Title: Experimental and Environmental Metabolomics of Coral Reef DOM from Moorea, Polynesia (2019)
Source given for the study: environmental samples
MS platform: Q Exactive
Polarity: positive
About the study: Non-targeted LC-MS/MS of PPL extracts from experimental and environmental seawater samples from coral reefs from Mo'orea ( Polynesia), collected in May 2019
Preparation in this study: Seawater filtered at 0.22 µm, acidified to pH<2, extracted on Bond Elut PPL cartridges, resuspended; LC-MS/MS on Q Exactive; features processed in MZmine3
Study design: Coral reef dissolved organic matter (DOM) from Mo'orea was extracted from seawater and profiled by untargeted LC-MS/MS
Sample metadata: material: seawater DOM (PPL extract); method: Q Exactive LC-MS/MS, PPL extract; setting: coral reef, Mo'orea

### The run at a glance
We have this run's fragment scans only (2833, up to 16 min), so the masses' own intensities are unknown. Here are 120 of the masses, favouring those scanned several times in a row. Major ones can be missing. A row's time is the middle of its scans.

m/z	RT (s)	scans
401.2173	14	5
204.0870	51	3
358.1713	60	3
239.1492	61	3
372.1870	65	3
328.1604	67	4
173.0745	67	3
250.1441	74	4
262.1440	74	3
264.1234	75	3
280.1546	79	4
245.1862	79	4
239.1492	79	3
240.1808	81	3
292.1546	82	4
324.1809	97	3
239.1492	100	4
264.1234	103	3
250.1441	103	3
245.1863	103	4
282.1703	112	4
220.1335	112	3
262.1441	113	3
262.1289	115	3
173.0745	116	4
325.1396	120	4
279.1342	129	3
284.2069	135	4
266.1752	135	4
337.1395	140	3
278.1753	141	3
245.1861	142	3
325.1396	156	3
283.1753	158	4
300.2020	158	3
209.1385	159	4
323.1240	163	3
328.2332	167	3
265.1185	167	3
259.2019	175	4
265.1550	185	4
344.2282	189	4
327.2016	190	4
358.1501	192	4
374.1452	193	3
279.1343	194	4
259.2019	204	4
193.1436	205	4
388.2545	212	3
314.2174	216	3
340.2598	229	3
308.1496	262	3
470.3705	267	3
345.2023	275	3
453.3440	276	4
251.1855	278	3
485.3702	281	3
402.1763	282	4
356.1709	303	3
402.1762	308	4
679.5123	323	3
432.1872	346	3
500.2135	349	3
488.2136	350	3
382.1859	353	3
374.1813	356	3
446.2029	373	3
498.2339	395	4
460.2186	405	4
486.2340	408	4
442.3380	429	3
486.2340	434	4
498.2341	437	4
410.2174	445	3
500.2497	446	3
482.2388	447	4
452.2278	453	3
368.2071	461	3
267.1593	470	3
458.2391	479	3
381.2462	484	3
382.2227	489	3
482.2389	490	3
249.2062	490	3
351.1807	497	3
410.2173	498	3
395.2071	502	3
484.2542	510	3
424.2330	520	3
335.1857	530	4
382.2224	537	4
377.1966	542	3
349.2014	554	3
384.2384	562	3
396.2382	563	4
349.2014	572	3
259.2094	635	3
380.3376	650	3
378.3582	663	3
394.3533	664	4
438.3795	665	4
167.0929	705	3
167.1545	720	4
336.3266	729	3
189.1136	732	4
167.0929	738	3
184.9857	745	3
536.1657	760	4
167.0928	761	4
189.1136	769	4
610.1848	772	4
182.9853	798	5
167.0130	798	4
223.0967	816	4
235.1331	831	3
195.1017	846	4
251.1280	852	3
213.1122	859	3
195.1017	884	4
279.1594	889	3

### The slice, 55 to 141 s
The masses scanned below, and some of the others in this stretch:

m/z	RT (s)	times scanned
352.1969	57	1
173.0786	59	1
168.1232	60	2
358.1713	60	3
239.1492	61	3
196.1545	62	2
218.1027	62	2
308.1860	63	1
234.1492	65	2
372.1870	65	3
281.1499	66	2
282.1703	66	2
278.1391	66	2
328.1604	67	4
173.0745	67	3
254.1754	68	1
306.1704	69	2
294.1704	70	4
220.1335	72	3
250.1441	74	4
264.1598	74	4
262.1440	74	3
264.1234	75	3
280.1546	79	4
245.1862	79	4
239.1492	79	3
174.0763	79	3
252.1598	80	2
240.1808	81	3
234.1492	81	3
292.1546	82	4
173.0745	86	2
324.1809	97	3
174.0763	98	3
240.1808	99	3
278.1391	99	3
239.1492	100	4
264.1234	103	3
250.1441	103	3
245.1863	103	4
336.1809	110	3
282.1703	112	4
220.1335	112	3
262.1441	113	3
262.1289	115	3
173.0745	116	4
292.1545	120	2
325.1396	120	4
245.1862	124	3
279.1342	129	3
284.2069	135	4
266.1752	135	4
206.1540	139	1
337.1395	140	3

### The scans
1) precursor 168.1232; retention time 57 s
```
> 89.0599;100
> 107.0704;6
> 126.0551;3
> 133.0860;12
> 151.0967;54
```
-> Likely Triethylene glycol, OCCOCCOCCO (C6H14O4, [M+NH4]+). Confidence 0.81.
Structure candidates for C6H14O4 [M+NH4]+, most likely first: Triethylene glycol, OCCOCCOCCO 81%; not listed 19%
Annotated peaks: 151.0967 C6H15O4+; 133.0860 C6H13O3+; 107.0704 C4H11O3+ (*OCCOCCO); 89.0599 C4H9O2+ (*CCOCCO)

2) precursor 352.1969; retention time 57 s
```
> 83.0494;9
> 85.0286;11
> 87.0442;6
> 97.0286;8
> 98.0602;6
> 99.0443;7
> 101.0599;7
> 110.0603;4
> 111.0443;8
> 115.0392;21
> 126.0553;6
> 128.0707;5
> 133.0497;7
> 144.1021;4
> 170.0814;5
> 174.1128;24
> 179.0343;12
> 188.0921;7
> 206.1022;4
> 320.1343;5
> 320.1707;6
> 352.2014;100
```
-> Precursor loses CH4O to 320.1707. By mass alone: 174.1128 C8H16NO3+, 144.1021 C7H14NO2+, 133.0497 C5H9O4+, 128.0707 C6H10NO2+, 126.0553 C6H8NO2+, 115.0392 C5H7O3+, 111.0443 C6H7O2+, 110.0603 C6H8NO+, 101.0599 C5H9O2+, 99.0443 C5H7O2+, 98.0602 C5H8NO+, 97.0286 C5H5O2+, 87.0442 C4H7O2+, 85.0286 C4H5O2+, 83.0494 C5H7O+. Formula: undetermined. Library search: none.

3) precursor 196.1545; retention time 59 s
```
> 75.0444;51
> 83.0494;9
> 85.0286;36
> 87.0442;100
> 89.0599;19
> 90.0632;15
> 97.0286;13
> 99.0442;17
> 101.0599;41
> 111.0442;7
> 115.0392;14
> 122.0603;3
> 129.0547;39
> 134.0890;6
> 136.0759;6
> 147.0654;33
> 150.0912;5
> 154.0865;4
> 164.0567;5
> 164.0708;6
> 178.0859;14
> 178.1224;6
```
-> Ion C8H22NO4+, likely [M+NH4]+ of C8H18O4; structure open. Confidence 0.85.
Annotated peaks: 101.0599 C5H9O2+; 99.0442 C5H7O2+; 89.0599 C4H9O2+; 87.0442 C4H7O2+; 85.0286 C4H5O2+; 83.0494 C5H7O+; 75.0444 C3H7O2+

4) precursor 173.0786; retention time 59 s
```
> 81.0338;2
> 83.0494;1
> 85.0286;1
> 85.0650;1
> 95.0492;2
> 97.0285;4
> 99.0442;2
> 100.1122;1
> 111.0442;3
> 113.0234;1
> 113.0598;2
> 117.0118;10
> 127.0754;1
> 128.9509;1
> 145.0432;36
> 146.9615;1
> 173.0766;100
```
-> Appears at about the same time as scan 1, and together they fit one molecule, C6H14O4, as [M+NH4]+ there and [M+Na]+ here. From this scan alone: By mass alone: 99.0442 C5H7O2+, 97.0285 C5H5O2+. Formula: undetermined. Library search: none.

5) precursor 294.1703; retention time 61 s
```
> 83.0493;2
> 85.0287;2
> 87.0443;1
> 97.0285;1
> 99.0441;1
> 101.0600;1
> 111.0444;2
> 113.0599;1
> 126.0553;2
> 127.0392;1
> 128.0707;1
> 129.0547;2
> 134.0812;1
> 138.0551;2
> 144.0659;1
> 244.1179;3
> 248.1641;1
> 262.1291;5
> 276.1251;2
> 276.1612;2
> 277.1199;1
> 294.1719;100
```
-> Ion formula probably C16H24NO4+. Confidence 0.83.
Annotated peaks: 294.1719 precursor; 248.1641 C15H22NO2+; 144.0659 C6H10NO3+; 138.0551 C7H8NO2+; 134.0812 C5H12NO3+; 129.0547 C6H9O3+; 128.0707 C6H10NO2+; 127.0392 C6H7O3+; 126.0553 C6H8NO2+; 113.0599 C6H9O2+; 111.0444 C6H7O2+; 101.0600 C5H9O2+; 99.0441 C5H7O2+; 97.0285 C5H5O2+; 87.0443 C4H7O2+; 85.0287 C4H5O2+; 83.0493 C5H7O+

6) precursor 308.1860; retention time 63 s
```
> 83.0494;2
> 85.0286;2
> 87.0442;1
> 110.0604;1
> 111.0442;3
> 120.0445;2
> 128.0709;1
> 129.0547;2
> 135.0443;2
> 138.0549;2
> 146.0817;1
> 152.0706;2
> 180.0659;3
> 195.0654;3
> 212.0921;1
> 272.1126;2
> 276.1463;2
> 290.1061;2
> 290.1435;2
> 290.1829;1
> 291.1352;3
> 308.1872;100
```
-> Ion C17H26NO4+, likely [M+H]+ of C17H25NO4; structure open. A better scan would help confirm this. Confidence 0.72.
Annotated peaks: 308.1872 precursor; 212.0921 C10H14NO4+; 195.0654 C10H11O4+; 180.0659 C9H10NO3+; 152.0706 C8H10NO2+; 146.0817 C6H12NO3+; 138.0549 C7H8NO2+; 135.0443 C8H7O2+; 129.0547 C6H9O3+; 128.0709 C6H10NO2+; 120.0445 C7H6NO+; 111.0442 C6H7O2+; 110.0604 C6H8NO+; 87.0442 C4H7O2+; 85.0286 C4H5O2+; 83.0494 C5H7O+

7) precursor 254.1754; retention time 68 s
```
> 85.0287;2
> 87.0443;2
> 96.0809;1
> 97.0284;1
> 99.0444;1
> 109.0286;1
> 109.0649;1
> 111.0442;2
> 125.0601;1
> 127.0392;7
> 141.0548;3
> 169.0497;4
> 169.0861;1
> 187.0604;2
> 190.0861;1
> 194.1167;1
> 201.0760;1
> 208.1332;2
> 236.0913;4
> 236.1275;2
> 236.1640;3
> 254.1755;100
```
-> Precursor loses H2O to 236.1640, C2H6O to 208.1332. By mass alone: 169.0861 C9H13O3+, 141.0548 C7H9O3+, 127.0392 C6H7O3+, 125.0601 C7H9O2+, 111.0442 C6H7O2+, 109.0649 C7H9O+, 109.0286 C6H5O2+, 99.0444 C5H7O2+, 97.0284 C5H5O2+, 96.0809 C6H10N+, 87.0443 C4H7O2+, 85.0287 C4H5O2+. Formula: undetermined. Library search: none.

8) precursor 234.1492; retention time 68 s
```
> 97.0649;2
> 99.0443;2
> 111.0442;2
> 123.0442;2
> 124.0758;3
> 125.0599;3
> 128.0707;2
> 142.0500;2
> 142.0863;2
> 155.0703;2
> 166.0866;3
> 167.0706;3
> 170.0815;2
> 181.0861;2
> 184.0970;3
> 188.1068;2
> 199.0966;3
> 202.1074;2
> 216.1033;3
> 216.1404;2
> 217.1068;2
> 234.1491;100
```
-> Ion formula probably C14H20NO2+. A better scan would help confirm this. Confidence 0.88.
Annotated peaks: 234.1491 precursor; 188.1068 C12H14NO+; 166.0866 C9H12NO2+; 142.0863 C7H12NO2+; 128.0707 C6H10NO2+; 125.0599 C7H9O2+; 124.0758 C7H10NO+; 123.0442 C7H7O2+; 111.0442 C6H7O2+; 99.0443 C5H7O2+; 97.0649 C6H9O+

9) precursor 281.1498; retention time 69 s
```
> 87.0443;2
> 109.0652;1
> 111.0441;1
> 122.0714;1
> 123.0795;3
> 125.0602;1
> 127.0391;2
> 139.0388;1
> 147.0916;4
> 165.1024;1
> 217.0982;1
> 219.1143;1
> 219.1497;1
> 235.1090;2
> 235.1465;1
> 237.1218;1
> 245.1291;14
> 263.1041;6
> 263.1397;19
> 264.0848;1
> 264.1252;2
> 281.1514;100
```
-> Ion formula probably C14H21N2O4+. Confidence 0.54.
Annotated peaks: 281.1514 precursor; 263.1397 C14H19N2O3+; 245.1291 C14H17N2O2+; 235.1090 C12H15N2O3+; 219.1497 C13H19N2O+; 217.0982 C12H13N2O2+; 165.1024 C9H13N2O+; 147.0916 C9H11N2+; 139.0388 C7H7O3+; 127.0391 C6H7O3+; 125.0602 C7H9O2+; 111.0441 C6H7O2+; 109.0652 C7H9O+; 87.0443 C4H7O2+

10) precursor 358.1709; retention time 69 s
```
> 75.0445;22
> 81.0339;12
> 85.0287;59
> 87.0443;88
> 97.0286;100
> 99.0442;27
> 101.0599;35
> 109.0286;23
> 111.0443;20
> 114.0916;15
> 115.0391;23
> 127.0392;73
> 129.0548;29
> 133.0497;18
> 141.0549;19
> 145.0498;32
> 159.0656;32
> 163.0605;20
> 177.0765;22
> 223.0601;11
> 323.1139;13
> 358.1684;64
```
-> By mass alone: 163.0605 C6H11O5+, 145.0498 C6H9O4+, 141.0549 C7H9O3+, 133.0497 C5H9O4+, 129.0548 C6H9O3+, 127.0392 C6H7O3+, 115.0391 C5H7O3+, 114.0916 C6H12NO+, 111.0443 C6H7O2+, 109.0286 C6H5O2+, 101.0599 C5H9O2+, 99.0442 C5H7O2+, 97.0286 C5H5O2+, 87.0443 C4H7O2+, 85.0287 C4H5O2+, 81.0339 C5H5O+, 75.0445 C3H7O2+. Formula: undetermined. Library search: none.

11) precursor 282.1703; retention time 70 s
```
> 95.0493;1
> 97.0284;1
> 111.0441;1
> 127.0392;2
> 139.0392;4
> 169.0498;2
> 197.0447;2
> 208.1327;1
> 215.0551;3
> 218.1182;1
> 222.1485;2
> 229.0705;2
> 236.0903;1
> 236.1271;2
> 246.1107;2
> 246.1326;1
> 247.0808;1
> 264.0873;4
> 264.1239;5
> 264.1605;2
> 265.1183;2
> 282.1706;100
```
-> Ion formula probably C15H24NO4+.

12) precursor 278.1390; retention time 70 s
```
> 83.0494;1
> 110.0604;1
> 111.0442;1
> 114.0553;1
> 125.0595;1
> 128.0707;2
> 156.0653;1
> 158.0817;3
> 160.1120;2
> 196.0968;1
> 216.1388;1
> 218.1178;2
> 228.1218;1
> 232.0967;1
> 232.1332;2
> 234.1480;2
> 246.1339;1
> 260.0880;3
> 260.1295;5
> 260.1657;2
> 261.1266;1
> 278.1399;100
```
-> Composition C15H20NO4+; not identified further. Confidence 1.00.
Annotated peaks: 278.1399 precursor; 232.1332 C14H18NO2+; 232.0967 C13H14NO3+; 218.1178 C13H16NO2+; 216.1388 C14H18NO+; 196.0968 C10H14NO3+; 160.1120 C11H14N+; 158.0817 C7H12NO3+; 156.0653 C7H10NO3+; 128.0707 C6H10NO2+; 125.0595 C7H9O2+; 114.0553 C5H8NO2+; 111.0442 C6H7O2+; 110.0604 C6H8NO+; 83.0494 C5H7O+

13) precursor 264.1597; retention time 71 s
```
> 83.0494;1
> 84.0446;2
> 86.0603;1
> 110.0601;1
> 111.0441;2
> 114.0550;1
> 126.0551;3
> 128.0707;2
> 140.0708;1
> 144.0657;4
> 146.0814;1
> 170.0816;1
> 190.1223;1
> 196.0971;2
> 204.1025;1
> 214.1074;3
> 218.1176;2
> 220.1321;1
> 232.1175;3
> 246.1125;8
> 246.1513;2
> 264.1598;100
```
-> Composition C15H22NO3+; not identified further. Confidence 0.91.
Annotated peaks: 264.1598 precursor; 218.1176 C13H16NO2+; 204.1025 C12H14NO2+; 196.0971 C10H14NO3+; 190.1223 C12H16NO+; 170.0816 C8H12NO3+; 146.0814 C6H12NO3+; 144.0657 C6H10NO3+; 140.0708 C7H10NO2+; 128.0707 C6H10NO2+; 126.0551 C6H8NO2+; 114.0550 C5H8NO2+; 111.0441 C6H7O2+; 110.0601 C6H8NO+; 86.0603 C4H8NO+; 84.0446 C4H6NO+; 83.0494 C5H7O+

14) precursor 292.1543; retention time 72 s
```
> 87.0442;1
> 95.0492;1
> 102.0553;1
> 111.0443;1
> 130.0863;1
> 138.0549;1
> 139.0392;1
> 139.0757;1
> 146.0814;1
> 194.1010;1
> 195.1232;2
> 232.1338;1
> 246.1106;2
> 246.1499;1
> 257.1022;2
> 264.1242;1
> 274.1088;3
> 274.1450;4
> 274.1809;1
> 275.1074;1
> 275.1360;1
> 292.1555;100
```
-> Ion C16H22NO4+, likely [M+H]+ of C16H21NO4; structure open. Confidence 0.71.
Structure candidates for C16H21NO4 [M+H]+, most likely first: 4-cyano-4-(3,4-dimethoxyphenyl)-5-methylhexanoic acid, COc1ccc(C(C#N)(CCC(=O)O)C(C)C)cc1OC 29%; not listed 71%
Annotated peaks: 292.1555 precursor; 274.1450 C16H20NO3+; 264.1242 C14H18NO4+; 246.1499 C15H20NO2+; 232.1338 C14H18NO2+; 146.0814 C6H12NO3+; 139.0757 C8H11O2+; 139.0392 C7H7O3+; 138.0549 C7H8NO2+; 130.0863 C6H12NO2+; 111.0443 C6H7O2+; 102.0553 C4H8NO2+; 95.0492 C6H7O+; 87.0442 C4H7O2+

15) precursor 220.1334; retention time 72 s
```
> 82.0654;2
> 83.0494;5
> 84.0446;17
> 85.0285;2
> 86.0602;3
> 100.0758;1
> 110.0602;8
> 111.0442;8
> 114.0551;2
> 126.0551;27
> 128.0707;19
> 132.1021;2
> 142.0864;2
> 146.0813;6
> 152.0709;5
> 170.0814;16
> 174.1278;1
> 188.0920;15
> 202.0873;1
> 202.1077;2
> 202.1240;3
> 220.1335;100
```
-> Ion C13H18NO2+, likely [M+H]+ of C13H17NO2; structure open. Confidence 0.80.
Annotated peaks: 220.1335 precursor; 174.1278 C12H16N+; 152.0709 C8H10NO2+; 142.0864 C7H12NO2+; 132.1021 C6H14NO2+; 128.0707 C6H10NO2+; 126.0551 C6H8NO2+; 114.0551 C5H8NO2+; 111.0442 C6H7O2+; 110.0602 C6H8NO+; 100.0758 C5H10NO+; 86.0602 C4H8NO+; 85.0285 C4H5O2+; 84.0446 C4H6NO+; 83.0494 C5H7O+; 82.0654 C5H8N+

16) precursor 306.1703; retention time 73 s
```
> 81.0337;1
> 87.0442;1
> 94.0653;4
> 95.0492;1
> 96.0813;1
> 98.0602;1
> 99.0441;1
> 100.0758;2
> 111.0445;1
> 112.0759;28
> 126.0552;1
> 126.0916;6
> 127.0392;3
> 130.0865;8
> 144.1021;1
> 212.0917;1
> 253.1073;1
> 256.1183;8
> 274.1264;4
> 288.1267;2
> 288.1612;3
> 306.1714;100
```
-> Ion formula probably C17H24NO4+. Confidence 0.69.
Annotated peaks: 306.1714 precursor; 144.1021 C7H14NO2+; 130.0865 C6H12NO2+; 127.0392 C6H7O3+; 126.0916 C7H12NO+; 126.0552 C6H8NO2+; 112.0759 C6H10NO+; 111.0445 C6H7O2+; 100.0758 C5H10NO+; 99.0441 C5H7O2+; 96.0813 C6H10N+; 95.0492 C6H7O+; 94.0653 C6H8N+

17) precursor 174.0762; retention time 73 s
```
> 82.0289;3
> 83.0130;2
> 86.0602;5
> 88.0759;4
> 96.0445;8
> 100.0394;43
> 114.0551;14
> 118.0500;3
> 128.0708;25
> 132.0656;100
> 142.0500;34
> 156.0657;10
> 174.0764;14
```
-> Ion C7H12NO4+, likely [M+H]+ of C7H11NO4; structure open. Confidence 0.90.
Annotated peaks: 174.0764 precursor; 156.0657 C7H10NO3+; 142.0500 C6H8NO3+; 132.0656 C5H10NO3+; 128.0708 C6H10NO2+; 114.0551 C5H8NO2+; 100.0394 C4H6NO2+; 96.0445 C5H6NO+; 86.0602 C4H8NO+

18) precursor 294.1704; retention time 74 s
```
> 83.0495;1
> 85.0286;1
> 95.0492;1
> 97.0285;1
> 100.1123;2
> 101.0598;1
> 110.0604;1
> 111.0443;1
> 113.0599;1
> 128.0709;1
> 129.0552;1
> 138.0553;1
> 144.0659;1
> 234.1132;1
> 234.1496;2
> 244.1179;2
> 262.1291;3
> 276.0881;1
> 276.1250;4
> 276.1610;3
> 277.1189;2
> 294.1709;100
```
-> Ion formula probably C16H24NO4+. Confidence 0.81.
Annotated peaks: 294.1709 precursor; 234.1496 C14H20NO2+; 234.1132 C13H16NO3+; 144.0659 C6H10NO3+; 138.0553 C7H8NO2+; 129.0552 C6H9O3+; 128.0709 C6H10NO2+; 113.0599 C6H9O2+; 111.0443 C6H7O2+; 110.0604 C6H8NO+; 101.0598 C5H9O2+; 100.1123 C6H14N+; 97.0285 C5H5O2+; 95.0492 C6H7O+; 85.0286 C4H5O2+; 83.0495 C5H7O+

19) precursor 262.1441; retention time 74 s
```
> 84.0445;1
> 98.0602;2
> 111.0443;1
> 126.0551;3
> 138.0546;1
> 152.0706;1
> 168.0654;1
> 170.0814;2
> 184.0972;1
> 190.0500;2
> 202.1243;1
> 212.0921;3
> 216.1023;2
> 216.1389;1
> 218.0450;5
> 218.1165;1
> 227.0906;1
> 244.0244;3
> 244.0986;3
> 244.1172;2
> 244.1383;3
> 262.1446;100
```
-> Ion formula probably C15H20NO3+.

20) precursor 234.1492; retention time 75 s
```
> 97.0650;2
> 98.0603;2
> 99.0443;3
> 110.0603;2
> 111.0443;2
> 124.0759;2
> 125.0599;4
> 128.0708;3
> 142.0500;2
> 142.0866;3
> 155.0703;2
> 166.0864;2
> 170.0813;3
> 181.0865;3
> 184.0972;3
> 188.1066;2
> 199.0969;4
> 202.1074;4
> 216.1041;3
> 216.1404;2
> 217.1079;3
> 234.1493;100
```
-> Ion formula probably C14H20NO2+. Confidence 0.75.
Annotated peaks: 234.1493 precursor; 188.1066 C12H14NO+; 166.0864 C9H12NO2+; 142.0866 C7H12NO2+; 128.0708 C6H10NO2+; 125.0599 C7H9O2+; 124.0759 C7H10NO+; 111.0443 C6H7O2+; 110.0603 C6H8NO+; 99.0443 C5H7O2+; 98.0603 C5H8NO+; 97.0650 C6H9O+

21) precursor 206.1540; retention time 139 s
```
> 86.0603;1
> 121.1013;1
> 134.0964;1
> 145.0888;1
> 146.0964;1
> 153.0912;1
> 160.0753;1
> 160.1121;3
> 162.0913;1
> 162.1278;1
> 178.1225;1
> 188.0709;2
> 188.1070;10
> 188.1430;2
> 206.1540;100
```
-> Ion formula probably C13H20NO+.

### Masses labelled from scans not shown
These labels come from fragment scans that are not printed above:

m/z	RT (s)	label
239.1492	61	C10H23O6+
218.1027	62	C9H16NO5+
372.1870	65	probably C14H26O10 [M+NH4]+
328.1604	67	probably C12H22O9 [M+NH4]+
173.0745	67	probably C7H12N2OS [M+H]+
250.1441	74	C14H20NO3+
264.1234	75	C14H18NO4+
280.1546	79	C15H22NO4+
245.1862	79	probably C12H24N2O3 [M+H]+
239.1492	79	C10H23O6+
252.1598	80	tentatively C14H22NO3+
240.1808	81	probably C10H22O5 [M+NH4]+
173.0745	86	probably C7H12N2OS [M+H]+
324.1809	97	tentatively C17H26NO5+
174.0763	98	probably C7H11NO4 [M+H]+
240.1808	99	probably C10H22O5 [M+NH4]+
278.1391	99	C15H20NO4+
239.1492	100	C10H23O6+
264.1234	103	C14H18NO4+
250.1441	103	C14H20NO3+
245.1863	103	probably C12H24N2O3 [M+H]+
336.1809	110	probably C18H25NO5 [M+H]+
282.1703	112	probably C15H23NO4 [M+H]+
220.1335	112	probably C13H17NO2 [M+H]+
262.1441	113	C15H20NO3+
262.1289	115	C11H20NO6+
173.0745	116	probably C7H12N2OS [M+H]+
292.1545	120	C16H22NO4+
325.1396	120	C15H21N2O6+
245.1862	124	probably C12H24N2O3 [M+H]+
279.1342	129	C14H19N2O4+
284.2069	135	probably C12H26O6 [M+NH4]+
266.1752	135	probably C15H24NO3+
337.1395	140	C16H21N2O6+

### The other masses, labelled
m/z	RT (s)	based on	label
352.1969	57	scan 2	unknown
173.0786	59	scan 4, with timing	probably [M+Na]+ of the molecule that gives 168.1232 (likely Triethylene glycol), usually a lab contaminant
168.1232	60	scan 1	likely Triethylene glycol, C6H14O4 [M+NH4]+, usually a lab contaminant
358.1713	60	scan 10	unknown
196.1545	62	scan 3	probably C8H18O4 [M+NH4]+
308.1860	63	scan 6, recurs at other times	probably C17H25NO4 [M+H]+ (perhaps background, or a peak's tail)
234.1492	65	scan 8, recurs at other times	tentatively C14H20NO2+ (perhaps background, or a peak's tail)
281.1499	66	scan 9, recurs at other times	tentatively C14H21N2O4+ (perhaps background, or a peak's tail)
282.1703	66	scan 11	tentatively C15H24NO4+
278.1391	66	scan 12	C15H20NO4+
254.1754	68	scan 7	unknown
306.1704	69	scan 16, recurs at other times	tentatively C17H24NO4+ (perhaps background, or a peak's tail)
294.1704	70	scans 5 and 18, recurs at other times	tentatively C16H24NO4+ (perhaps background, or a peak's tail)
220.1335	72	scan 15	probably C13H17NO2 [M+H]+
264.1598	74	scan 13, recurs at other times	C15H22NO3+ (perhaps background, or a peak's tail)
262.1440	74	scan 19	tentatively C15H20NO3+
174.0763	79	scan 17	probably C7H11NO4 [M+H]+
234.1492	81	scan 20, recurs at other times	tentatively C14H20NO2+ (perhaps background, or a peak's tail)
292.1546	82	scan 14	probably C16H21NO4 [M+H]+
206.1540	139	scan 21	tentatively C13H20NO+

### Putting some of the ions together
- At 60 s, 2 masses probably come from one molecule, likely Triethylene glycol (C6H14O4), usually a lab contaminant: 168.1232 [M+NH4]+ and 173.0786 [M+Na]+.